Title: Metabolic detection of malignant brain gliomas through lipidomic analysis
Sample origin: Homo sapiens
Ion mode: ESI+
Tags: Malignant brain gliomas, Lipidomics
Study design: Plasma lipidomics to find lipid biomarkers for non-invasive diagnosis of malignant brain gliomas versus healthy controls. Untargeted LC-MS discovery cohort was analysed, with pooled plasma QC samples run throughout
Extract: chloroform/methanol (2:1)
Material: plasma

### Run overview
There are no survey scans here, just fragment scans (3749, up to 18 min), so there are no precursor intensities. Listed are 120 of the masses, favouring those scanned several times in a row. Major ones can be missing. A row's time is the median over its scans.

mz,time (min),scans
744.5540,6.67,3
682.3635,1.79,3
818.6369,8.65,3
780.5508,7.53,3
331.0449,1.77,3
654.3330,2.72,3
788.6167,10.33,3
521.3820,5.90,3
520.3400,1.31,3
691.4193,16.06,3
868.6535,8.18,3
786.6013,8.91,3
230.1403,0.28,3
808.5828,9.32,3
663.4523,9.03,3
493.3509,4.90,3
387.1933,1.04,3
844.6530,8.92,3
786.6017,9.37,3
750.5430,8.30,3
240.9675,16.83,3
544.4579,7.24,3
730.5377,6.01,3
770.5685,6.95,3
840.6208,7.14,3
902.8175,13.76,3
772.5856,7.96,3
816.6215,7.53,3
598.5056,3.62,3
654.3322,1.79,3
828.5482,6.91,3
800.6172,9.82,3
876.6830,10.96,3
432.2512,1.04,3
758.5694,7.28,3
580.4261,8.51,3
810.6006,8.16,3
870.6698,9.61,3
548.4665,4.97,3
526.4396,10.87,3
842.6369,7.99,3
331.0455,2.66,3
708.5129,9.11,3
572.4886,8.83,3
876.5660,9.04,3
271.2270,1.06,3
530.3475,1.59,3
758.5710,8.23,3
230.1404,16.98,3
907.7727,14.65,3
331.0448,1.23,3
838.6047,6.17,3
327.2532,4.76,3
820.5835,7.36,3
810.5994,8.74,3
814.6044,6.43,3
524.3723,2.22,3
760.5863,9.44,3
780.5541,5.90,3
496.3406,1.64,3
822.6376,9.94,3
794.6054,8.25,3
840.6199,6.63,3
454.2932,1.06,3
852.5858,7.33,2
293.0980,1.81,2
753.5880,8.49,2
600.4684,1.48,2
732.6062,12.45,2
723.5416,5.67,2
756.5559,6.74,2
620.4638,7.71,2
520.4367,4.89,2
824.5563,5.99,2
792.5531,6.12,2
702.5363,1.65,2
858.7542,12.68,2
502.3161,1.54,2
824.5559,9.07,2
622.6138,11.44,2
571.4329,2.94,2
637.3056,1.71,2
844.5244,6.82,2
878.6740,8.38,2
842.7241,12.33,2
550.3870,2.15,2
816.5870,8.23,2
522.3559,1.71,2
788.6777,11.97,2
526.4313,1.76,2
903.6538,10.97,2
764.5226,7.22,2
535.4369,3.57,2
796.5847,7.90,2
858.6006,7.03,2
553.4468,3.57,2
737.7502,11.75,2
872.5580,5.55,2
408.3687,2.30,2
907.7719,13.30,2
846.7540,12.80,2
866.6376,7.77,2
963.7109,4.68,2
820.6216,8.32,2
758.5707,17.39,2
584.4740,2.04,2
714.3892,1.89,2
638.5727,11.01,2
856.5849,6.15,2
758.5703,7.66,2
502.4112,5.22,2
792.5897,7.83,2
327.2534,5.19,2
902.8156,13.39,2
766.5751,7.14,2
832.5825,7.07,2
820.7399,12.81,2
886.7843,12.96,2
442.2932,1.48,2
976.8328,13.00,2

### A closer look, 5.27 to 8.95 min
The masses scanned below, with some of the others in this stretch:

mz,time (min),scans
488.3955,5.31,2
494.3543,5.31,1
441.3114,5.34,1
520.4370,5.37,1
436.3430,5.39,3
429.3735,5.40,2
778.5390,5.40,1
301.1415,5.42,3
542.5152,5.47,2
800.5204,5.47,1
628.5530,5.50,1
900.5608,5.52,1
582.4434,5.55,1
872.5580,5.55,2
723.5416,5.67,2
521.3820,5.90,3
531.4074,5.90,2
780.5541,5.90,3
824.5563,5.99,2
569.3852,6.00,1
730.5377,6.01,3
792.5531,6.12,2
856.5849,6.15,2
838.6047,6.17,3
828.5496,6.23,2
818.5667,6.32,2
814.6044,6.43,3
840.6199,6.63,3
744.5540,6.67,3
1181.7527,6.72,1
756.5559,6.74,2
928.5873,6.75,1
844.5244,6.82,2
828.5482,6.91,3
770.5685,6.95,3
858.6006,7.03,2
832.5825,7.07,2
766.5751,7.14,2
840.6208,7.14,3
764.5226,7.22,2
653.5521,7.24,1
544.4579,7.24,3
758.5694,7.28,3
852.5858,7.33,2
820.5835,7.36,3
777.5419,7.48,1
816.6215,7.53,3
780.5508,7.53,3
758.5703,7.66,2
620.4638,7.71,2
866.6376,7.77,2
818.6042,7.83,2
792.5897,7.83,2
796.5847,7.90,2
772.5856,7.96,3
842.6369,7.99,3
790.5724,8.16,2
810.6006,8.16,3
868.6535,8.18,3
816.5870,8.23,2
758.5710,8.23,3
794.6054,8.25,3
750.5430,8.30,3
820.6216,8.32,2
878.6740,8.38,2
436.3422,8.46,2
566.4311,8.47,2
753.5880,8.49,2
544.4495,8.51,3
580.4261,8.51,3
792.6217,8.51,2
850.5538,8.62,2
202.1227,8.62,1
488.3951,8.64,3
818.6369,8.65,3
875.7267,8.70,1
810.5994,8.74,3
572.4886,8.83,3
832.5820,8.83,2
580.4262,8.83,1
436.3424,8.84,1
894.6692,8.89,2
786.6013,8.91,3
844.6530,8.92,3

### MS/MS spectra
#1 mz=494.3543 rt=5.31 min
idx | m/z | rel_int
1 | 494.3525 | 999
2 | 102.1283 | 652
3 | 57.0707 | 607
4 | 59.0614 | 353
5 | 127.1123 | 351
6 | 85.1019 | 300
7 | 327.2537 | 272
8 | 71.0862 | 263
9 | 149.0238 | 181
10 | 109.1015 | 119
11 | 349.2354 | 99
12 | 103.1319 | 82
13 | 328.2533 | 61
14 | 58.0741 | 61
Ion formula C27H50NaO6+; adduct and structure open. Estimated probability 0.95. Class: Glycerolipids. The selected precursor is its M+1 isotope peak.

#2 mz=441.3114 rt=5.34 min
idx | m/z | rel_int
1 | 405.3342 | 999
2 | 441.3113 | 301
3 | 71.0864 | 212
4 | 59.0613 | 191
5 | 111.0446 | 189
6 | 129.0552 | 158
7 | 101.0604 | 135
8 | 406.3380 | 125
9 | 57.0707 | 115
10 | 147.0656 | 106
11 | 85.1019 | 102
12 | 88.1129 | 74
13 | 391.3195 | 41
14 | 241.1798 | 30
Small ions: 101.0604 C5H9O2+, 88.1129 C5H14N+, 85.1019 C6H13+, 71.0864 C5H11+, 59.0613 C2H7N2+, 57.0707 C4H9+.

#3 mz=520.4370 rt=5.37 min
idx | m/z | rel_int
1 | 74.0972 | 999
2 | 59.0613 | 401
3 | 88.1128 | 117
Small ions: 88.1128 C5H14N+, 74.0972 C4H12N+, 59.0613 C2H7N2+.

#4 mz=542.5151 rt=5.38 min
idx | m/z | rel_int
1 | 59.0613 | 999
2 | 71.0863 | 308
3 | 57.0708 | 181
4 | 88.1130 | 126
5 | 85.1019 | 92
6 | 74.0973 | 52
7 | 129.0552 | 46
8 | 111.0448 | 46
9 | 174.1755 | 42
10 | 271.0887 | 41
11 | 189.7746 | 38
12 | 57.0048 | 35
Small ions: 88.1130 C5H14N+, 85.1019 C6H13+, 74.0973 C4H12N+, 71.0863 C5H11+, 59.0613 C2H7N2+, 57.0708 C4H9+.

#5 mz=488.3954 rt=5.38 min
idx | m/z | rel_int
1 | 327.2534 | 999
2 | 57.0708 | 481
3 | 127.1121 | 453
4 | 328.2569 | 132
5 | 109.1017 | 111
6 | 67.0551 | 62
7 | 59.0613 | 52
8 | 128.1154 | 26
Best ion formula, uncertain: C27H54NO6+.
Peak formulas, by exact mass: m/z 57.0708 C4H9+ | m/z 67.0551 C5H7+ | m/z 109.1017 C8H13+ | m/z 127.1121 C8H15O+ | m/z 327.2534 C19H35O4+

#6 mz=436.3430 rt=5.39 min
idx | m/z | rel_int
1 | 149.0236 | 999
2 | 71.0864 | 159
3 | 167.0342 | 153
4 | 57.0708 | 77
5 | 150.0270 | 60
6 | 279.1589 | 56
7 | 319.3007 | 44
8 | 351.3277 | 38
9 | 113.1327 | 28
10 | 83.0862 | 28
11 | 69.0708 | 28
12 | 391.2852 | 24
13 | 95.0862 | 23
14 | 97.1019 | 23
C26H46NO4+; most likely C26H42O4 as [M+NH4]+. No structure assigned. Estimated probability 0.91. Class: Benzene and substituted derivatives.
Chance of each structure for C26H42O4 [M+NH4]+: Dinonyl phthalate, CCCCCCCCCOC(=O)c1ccccc1C(=O)OCCCCCCCCC, p=0.11 | Octyl decyl phthalate, CCCCCCCCCCOC(=O)c1ccccc1C(=O)OCCCCCCCC, p=0.05 | 1-O-heptyl 2-O-undecyl benzene-1,2-dicarboxylate, CCCCCCCCCCCOC(=O)c1ccccc1C(=O)OCCCCCCC, p=0.04 | bis(2-ethylheptyl) benzene-1,2-dicarboxylate, CCCCCC(CC)COC(=O)c1ccccc1C(=O)OCC(CC)CCCCC, p=0.03 | not listed, p=0.77
Peak formulas, by exact mass: m/z 57.0708 C4H9+ | m/z 71.0864 C5H11+ | m/z 149.0236 C8H5O3+ | m/z 167.0342 C8H7O4+ | m/z 279.1589 C16H23O4+ | m/z 319.3007 C22H39O+

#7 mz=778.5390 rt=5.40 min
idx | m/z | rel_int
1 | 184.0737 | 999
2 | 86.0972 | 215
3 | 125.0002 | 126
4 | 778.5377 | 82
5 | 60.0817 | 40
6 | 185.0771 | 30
PC 36:6, C44H76NO8P, [M+H]+; phosphatidylcholine by its class-specific fragments. Sum composition; the individual chains are not resolved.
Peak formulas, by exact mass: m/z 60.0817 C3H10N+ | m/z 86.0972 C5H12N+ | m/z 125.0002 C2H6O4P+ | m/z 184.0737 C5H15NO4P+ | m/z 778.5377 C44H77NO8P+ precursor

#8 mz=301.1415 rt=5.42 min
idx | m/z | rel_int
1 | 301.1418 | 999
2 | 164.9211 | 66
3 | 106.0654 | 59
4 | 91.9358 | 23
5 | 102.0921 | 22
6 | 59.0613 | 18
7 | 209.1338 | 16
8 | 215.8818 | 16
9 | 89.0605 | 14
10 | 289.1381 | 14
Best ion formula, uncertain: C16H22NaO4+. May be an in-source fragment.

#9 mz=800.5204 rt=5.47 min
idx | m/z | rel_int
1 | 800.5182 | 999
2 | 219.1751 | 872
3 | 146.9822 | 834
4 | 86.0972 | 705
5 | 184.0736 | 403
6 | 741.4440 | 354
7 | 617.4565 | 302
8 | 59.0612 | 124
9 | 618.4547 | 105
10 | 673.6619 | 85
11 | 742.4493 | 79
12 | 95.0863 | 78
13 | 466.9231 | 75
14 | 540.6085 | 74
Elutes with scan 7, and the two masses fit one molecule, C44H76NO8P, as [M+H]+ there and [M+Na]+ here. Going by this scan only: Small ions: 95.0863 C7H11+, 86.0972 C5H12N+, 59.0612 C2H7N2+.

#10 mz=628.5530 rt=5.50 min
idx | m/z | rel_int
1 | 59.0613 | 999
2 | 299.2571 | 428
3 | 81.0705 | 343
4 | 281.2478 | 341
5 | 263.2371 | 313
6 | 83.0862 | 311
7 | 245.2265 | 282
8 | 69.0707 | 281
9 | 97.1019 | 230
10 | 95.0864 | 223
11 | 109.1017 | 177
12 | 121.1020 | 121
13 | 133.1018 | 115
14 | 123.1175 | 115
C37H74NO6+; most likely C37H70O6 as [M+NH4]+. No structure assigned. Estimated probability 0.83.
Peak formulas, by exact mass: m/z 69.0707 C5H9+ | m/z 81.0705 C6H9+ | m/z 83.0862 C6H11+ | m/z 95.0864 C7H11+ | m/z 97.1019 C7H13+ | m/z 109.1017 C8H13+ | m/z 121.1020 C9H13+ | m/z 123.1175 C9H15+ | m/z 133.1018 C10H13+ | m/z 245.2265 C18H29+ | m/z 263.2371 C18H31O+ | m/z 281.2478 C18H33O2+

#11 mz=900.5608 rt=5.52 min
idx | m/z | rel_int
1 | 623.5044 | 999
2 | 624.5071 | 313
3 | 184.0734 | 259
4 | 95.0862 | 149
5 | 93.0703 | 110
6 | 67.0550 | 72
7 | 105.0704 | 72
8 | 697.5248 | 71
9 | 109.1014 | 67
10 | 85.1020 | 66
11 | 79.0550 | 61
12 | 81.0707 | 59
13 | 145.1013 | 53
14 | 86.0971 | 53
Best ion formula, uncertain: C47H83NO13P+. Estimated probability 0.82. Class: Glycerophospholipids.
Peak formulas, by exact mass: m/z 67.0550 C5H7+ | m/z 79.0550 C6H7+ | m/z 81.0707 C6H9+ | m/z 85.1020 C6H13+ | m/z 93.0703 C7H9+ | m/z 95.0862 C7H11+ | m/z 105.0704 C8H9+ | m/z 109.1014 C8H13+ | m/z 145.1013 C11H13+ | m/z 184.0734 C5H15NO4P+ | m/z 697.5248 C40H73O9+

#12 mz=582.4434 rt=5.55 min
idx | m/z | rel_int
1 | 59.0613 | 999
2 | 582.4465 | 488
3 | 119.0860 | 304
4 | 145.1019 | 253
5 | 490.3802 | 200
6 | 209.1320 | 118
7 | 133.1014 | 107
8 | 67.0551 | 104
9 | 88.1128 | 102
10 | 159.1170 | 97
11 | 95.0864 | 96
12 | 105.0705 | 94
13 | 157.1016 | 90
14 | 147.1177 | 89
Small ions: 159.1170 C12H15+, 157.1016 C12H13+, 147.1177 C11H15+, 145.1019 C11H13+, 133.1014 C10H13+, 119.0860 C9H11+, 105.0705 C8H9+, 95.0864 C7H11+, 88.1128 C5H14N+, 67.0551 C5H7+, 59.0613 C2H7N2+.

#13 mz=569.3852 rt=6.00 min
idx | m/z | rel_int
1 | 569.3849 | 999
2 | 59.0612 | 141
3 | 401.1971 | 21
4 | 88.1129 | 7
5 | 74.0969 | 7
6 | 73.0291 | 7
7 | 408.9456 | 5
Ion formula C30H58NaO6S+; adduct and structure open. This ion alone may not settle the call.

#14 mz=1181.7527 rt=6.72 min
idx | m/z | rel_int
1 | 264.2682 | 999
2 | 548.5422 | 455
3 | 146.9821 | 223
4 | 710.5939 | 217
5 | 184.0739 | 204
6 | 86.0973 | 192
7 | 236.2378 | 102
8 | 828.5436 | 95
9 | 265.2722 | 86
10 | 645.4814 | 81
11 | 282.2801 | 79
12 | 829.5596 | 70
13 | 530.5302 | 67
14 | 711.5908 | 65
C59H109N2O21+; most likely C59H108N2O21 as [M+H]+. No structure assigned.

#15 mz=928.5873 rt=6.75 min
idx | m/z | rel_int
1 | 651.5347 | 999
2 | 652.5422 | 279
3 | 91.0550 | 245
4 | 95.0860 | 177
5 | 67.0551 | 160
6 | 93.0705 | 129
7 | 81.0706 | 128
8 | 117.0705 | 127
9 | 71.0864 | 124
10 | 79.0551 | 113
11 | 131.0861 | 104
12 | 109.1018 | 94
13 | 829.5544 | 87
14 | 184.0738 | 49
Best ion formula, uncertain: C49H87NO13P+. Estimated probability 0.84.
Peak formulas, by exact mass: m/z 67.0551 C5H7+ | m/z 71.0864 C5H11+ | m/z 79.0551 C6H7+ | m/z 81.0706 C6H9+ | m/z 91.0550 C7H7+ | m/z 93.0705 C7H9+ | m/z 95.0860 C7H11+ | m/z 109.1018 C8H13+ | m/z 117.0705 C9H9+ | m/z 131.0861 C10H11+ | m/z 184.0738 C5H15NO4P+ | m/z 652.5422 C35H74NO9+

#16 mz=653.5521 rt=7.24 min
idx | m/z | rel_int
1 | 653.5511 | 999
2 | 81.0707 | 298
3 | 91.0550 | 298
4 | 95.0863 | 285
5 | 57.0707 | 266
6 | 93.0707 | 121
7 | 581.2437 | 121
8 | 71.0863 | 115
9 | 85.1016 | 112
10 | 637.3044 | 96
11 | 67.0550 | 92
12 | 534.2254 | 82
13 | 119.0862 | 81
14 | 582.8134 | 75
Tentative formulas, best first: C43H73O4+ 0.51. The first would be C43H72O4 as [M+H]+. If C43H73O4+: peaks explained: 119.0862 C9H11+, 95.0863 C7H11+, 93.0707 C7H9+, 91.0550 C7H7+, 85.1016 C6H13+, 81.0707 C6H9+, 71.0863 C5H11+, 67.0550 C5H7+, 57.0707 C4H9+.

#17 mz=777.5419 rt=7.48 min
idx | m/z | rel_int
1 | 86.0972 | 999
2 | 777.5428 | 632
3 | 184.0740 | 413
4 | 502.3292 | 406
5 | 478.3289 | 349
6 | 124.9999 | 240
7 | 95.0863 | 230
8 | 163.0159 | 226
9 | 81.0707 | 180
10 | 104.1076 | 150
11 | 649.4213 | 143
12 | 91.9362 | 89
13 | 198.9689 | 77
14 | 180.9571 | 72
Small ions: 104.1076 C5H14NO+, 95.0863 C7H11+, 86.0972 C5H12N+, 81.0707 C6H9+.

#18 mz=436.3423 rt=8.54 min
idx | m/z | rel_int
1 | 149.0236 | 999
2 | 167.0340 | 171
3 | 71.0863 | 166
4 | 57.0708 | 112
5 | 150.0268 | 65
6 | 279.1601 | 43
C26H46NO4+; most likely C26H42O4 as [M+NH4]+. No structure assigned. Estimated probability 0.92.
Chance of each structure for C26H42O4 [M+NH4]+: Dinonyl phthalate, CCCCCCCCCOC(=O)c1ccccc1C(=O)OCCCCCCCCC, p=0.11 | Octyl decyl phthalate, CCCCCCCCCCOC(=O)c1ccccc1C(=O)OCCCCCCCC, p=0.05 | 1-O-heptyl 2-O-undecyl benzene-1,2-dicarboxylate, CCCCCCCCCCCOC(=O)c1ccccc1C(=O)OCCCCCCC, p=0.04 | bis(2-ethylheptyl) benzene-1,2-dicarboxylate, CCCCCC(CC)COC(=O)c1ccccc1C(=O)OCC(CC)CCCCC, p=0.03 | not listed, p=0.77
Peak formulas, by exact mass: m/z 57.0708 C4H9+ | m/z 71.0863 C5H11+ | m/z 149.0236 C8H5O3+ | m/z 167.0340 C8H7O4+ | m/z 279.1601 C16H23O4+

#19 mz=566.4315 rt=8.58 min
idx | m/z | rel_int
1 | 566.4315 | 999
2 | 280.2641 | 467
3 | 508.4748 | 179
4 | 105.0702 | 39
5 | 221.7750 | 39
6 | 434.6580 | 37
Best ion formula, uncertain: C35H56N3O3+. Estimated probability 0.51.
Peak formulas, by exact mass: m/z 105.0702 C8H9+ | m/z 280.2641 C18H34NO+ | m/z 566.4315 C35H56N3O3+ precursor

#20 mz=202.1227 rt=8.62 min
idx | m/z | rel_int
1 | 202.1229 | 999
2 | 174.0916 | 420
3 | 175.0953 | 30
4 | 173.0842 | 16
[M+H]+ of C13H15NO; best candidate, uncertain: 6-ethoxy-2,4-dimethylquinoline, CCOc1ccc2nc(C)cc(C)c2c1. Estimated probability 0.67.
Chance of each structure for C13H15NO [M+H]+: 6-ethoxy-2,4-dimethylquinoline, CCOc1ccc2nc(C)cc(C)c2c1, p=0.67 | not listed, p=0.33
Peak formulas, by exact mass: m/z 174.0916 C11H12NO+ | m/z 202.1229 C13H16NO+ precursor

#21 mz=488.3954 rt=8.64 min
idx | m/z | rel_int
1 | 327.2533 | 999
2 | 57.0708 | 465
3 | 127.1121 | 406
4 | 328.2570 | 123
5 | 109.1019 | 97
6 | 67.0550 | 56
Best ion formula, uncertain: C27H54NO6+.
Peak formulas, by exact mass: m/z 57.0708 C4H9+ | m/z 67.0550 C5H7+ | m/z 109.1019 C8H13+ | m/z 127.1121 C8H15O+ | m/z 327.2533 C19H35O4+

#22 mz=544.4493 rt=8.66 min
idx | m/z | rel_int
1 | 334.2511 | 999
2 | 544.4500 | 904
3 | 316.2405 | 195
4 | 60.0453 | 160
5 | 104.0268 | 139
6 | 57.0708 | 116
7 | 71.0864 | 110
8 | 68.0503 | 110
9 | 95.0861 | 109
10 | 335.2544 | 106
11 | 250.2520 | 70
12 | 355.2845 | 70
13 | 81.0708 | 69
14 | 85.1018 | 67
Small ions: 95.0861 C7H11+, 85.1018 C6H13+, 81.0708 C6H9+, 71.0864 C5H11+, 68.0503 C4H6N+, 60.0453 C2H6NO+, 57.0708 C4H9+. Tentative formulas, best first: C31H63NO4P+ 0.24.

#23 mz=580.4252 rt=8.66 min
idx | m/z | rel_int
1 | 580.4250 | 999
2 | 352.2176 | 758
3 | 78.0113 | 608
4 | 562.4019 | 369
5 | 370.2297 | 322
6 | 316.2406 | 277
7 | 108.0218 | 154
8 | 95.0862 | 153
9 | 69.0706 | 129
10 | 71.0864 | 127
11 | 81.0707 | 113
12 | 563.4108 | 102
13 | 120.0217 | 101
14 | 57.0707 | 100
Small ions: 95.0862 C7H11+, 81.0707 C6H9+, 71.0864 C5H11+, 69.0706 C5H9+, 57.0707 C4H9+.

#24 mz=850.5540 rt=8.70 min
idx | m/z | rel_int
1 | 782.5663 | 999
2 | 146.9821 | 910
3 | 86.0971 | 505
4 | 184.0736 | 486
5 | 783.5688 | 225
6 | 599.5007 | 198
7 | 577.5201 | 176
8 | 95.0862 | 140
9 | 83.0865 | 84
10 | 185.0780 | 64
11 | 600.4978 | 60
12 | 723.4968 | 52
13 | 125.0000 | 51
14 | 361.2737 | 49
Small ions: 95.0862 C7H11+, 86.0971 C5H12N+, 83.0865 C6H11+.

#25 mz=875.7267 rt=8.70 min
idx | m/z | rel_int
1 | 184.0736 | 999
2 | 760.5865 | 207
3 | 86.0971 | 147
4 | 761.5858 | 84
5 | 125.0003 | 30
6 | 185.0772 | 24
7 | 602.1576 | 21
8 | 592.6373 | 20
C49H100N2O8P+; most likely C49H96NO8P as [M+NH4]+. No structure assigned. Estimated probability 0.71.
Peak formulas, by exact mass: m/z 86.0971 C5H12N+ | m/z 184.0736 C5H15NO4P+ | m/z 760.5865 C42H83NO8P+ | m/z 761.5858 C41H82N2O8P+

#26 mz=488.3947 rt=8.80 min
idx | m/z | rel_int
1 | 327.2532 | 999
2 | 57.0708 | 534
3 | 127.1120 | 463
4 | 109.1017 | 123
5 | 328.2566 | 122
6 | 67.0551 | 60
Best ion formula, uncertain: C27H54NO6+.
Peak formulas, by exact mass: m/z 57.0708 C4H9+ | m/z 67.0551 C5H7+ | m/z 109.1017 C8H13+ | m/z 127.1120 C8H15O+ | m/z 327.2532 C19H35O4+

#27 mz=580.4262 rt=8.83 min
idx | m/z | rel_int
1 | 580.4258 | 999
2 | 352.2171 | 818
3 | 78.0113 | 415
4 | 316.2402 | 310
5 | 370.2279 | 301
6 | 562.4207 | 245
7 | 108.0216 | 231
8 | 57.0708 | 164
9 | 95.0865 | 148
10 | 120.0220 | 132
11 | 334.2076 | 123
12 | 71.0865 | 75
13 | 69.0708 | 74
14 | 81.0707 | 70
Small ions: 95.0865 C7H11+, 81.0707 C6H9+, 71.0865 C5H11+, 69.0708 C5H9+, 57.0708 C4H9+.

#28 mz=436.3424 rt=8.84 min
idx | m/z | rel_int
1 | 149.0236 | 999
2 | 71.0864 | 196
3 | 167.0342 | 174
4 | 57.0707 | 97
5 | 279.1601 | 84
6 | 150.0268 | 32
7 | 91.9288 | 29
C26H46NO4+; most likely C26H42O4 as [M+NH4]+. No structure assigned. Estimated probability 0.92. Class: Benzene and substituted derivatives.
Chance of each structure for C26H42O4 [M+NH4]+: Dinonyl phthalate, CCCCCCCCCOC(=O)c1ccccc1C(=O)OCCCCCCCCC, p=0.11 | Octyl decyl phthalate, CCCCCCCCCCOC(=O)c1ccccc1C(=O)OCCCCCCCC, p=0.05 | 1-O-heptyl 2-O-undecyl benzene-1,2-dicarboxylate, CCCCCCCCCCCOC(=O)c1ccccc1C(=O)OCCCCCCC, p=0.04 | bis(2-ethylheptyl) benzene-1,2-dicarboxylate, CCCCCC(CC)COC(=O)c1ccccc1C(=O)OCC(CC)CCCCC, p=0.03 | not listed, p=0.77
Peak formulas, by exact mass: m/z 57.0707 C4H9+ | m/z 71.0864 C5H11+ | m/z 149.0236 C8H5O3+ | m/z 167.0342 C8H7O4+ | m/z 279.1601 C16H23O4+

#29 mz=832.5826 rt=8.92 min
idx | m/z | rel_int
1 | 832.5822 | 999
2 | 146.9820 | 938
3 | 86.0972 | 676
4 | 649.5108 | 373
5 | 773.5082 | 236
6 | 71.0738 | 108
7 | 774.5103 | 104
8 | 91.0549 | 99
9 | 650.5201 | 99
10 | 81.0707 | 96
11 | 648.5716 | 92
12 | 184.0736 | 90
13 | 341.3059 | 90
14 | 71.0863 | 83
C46H84NNaO8P+; most likely C46H84NO8P as [M+Na]+. No structure assigned. Estimated probability 0.84. Class: Glycerophospholipids.
Peak formulas, by exact mass: m/z 71.0863 C5H11+ | m/z 81.0707 C6H9+ | m/z 86.0972 C5H12N+ | m/z 91.0549 C7H7+ | m/z 146.9820 C2H5NaO4P+ | m/z 341.3059 C21H41O3+ | m/z 832.5822 C46H84NNaO8P+ precursor

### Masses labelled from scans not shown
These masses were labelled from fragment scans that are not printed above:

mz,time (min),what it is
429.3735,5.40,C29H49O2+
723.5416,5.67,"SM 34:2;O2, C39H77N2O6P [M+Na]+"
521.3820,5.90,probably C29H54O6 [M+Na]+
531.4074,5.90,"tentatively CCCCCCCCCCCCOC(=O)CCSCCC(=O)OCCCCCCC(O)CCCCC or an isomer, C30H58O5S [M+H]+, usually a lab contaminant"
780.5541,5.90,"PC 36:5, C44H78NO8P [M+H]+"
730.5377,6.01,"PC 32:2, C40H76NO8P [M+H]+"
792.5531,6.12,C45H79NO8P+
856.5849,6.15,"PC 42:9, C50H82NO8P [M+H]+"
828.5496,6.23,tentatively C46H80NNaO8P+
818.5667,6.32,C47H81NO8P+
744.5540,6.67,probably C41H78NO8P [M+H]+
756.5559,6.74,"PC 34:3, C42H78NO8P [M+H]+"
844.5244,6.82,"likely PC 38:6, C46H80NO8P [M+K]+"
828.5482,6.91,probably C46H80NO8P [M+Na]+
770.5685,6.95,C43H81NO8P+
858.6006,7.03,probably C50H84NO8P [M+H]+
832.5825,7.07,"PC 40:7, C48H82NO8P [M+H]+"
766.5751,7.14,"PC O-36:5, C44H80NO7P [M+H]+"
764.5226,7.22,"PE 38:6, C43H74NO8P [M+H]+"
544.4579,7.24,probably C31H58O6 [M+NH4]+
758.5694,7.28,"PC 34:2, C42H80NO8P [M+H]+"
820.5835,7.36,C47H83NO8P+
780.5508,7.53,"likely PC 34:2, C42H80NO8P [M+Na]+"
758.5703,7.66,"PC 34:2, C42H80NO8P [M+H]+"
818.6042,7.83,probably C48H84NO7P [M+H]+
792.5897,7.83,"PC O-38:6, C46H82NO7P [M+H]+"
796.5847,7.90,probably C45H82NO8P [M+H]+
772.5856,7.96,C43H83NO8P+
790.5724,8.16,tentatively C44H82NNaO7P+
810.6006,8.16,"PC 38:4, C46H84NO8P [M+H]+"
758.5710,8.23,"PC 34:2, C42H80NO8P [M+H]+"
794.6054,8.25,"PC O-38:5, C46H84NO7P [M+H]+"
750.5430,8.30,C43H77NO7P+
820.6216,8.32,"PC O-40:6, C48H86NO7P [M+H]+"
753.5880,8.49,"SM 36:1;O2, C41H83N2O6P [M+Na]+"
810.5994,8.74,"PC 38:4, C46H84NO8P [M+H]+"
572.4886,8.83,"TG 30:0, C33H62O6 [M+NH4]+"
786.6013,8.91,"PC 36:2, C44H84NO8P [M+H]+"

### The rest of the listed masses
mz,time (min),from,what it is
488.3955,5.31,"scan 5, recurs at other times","tentatively C27H54NO6+ (perhaps background, or a peak's tail)"
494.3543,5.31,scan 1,perhaps an isotope peak of C27H50NaO6+
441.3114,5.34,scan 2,unlabelled
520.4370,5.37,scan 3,unlabelled
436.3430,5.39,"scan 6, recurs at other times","probably C26H42O4 [M+NH4]+ (perhaps background, or a peak's tail)"
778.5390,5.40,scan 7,"PC 36:6, C44H76NO8P [M+H]+"
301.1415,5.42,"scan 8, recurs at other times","tentatively C16H22NaO4+ (perhaps background, or a peak's tail)"
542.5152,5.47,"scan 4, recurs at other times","unlabelled (perhaps background, or a peak's tail)"
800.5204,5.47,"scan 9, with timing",probably [M+Na]+ of the molecule that gives 778.5390 (PC 36:6)
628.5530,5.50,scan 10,probably C37H70O6 [M+NH4]+
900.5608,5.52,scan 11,tentatively C47H83NO13P+
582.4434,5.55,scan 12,unlabelled
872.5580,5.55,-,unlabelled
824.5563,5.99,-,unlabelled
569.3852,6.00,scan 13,probably C30H58NaO6S+
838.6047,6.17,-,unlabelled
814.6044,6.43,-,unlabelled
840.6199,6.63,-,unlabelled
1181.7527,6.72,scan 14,probably C59H108N2O21 [M+H]+
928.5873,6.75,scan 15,tentatively C49H87NO13P+
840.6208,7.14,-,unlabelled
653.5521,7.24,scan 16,unlabelled
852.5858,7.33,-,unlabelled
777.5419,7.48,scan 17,unlabelled
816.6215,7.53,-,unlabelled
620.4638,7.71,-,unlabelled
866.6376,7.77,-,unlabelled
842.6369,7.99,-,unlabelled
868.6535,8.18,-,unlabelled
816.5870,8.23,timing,probably [M+Na]+ of the molecule that gives 794.6054 (PC O-38:5)
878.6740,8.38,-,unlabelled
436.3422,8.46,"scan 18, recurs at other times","probably C26H42O4 [M+NH4]+ (perhaps background, or a peak's tail)"
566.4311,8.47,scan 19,tentatively C35H56N3O3+
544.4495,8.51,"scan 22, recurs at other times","unlabelled (perhaps background, or a peak's tail)"
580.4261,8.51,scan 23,unlabelled
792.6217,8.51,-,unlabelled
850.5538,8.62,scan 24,unlabelled
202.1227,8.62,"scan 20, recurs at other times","tentatively 6-ethoxy-2,4-dimethylquinoline, C13H15NO [M+H]+ (perhaps background, or a peak's tail)"
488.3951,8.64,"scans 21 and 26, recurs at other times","tentatively C27H54NO6+ (perhaps background, or a peak's tail)"
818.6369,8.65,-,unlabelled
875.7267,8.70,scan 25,probably C49H96NO8P [M+NH4]+
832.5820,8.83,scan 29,probably C46H84NO8P [M+Na]+
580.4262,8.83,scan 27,unlabelled
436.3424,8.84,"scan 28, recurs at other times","probably C26H42O4 [M+NH4]+ (perhaps background, or a peak's tail)"
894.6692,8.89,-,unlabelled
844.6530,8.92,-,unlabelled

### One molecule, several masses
- At 5.40 min, 2 masses probably come from one molecule, PC 36:6 (C44H76NO8P): 778.5390 [M+H]+ and 800.5204 [M+Na]+.
- At 8.25 min, 2 masses probably come from one molecule, PC O-38:5 (C46H84NO7P): 794.6054 [M+H]+ and 816.5870 [M+Na]+.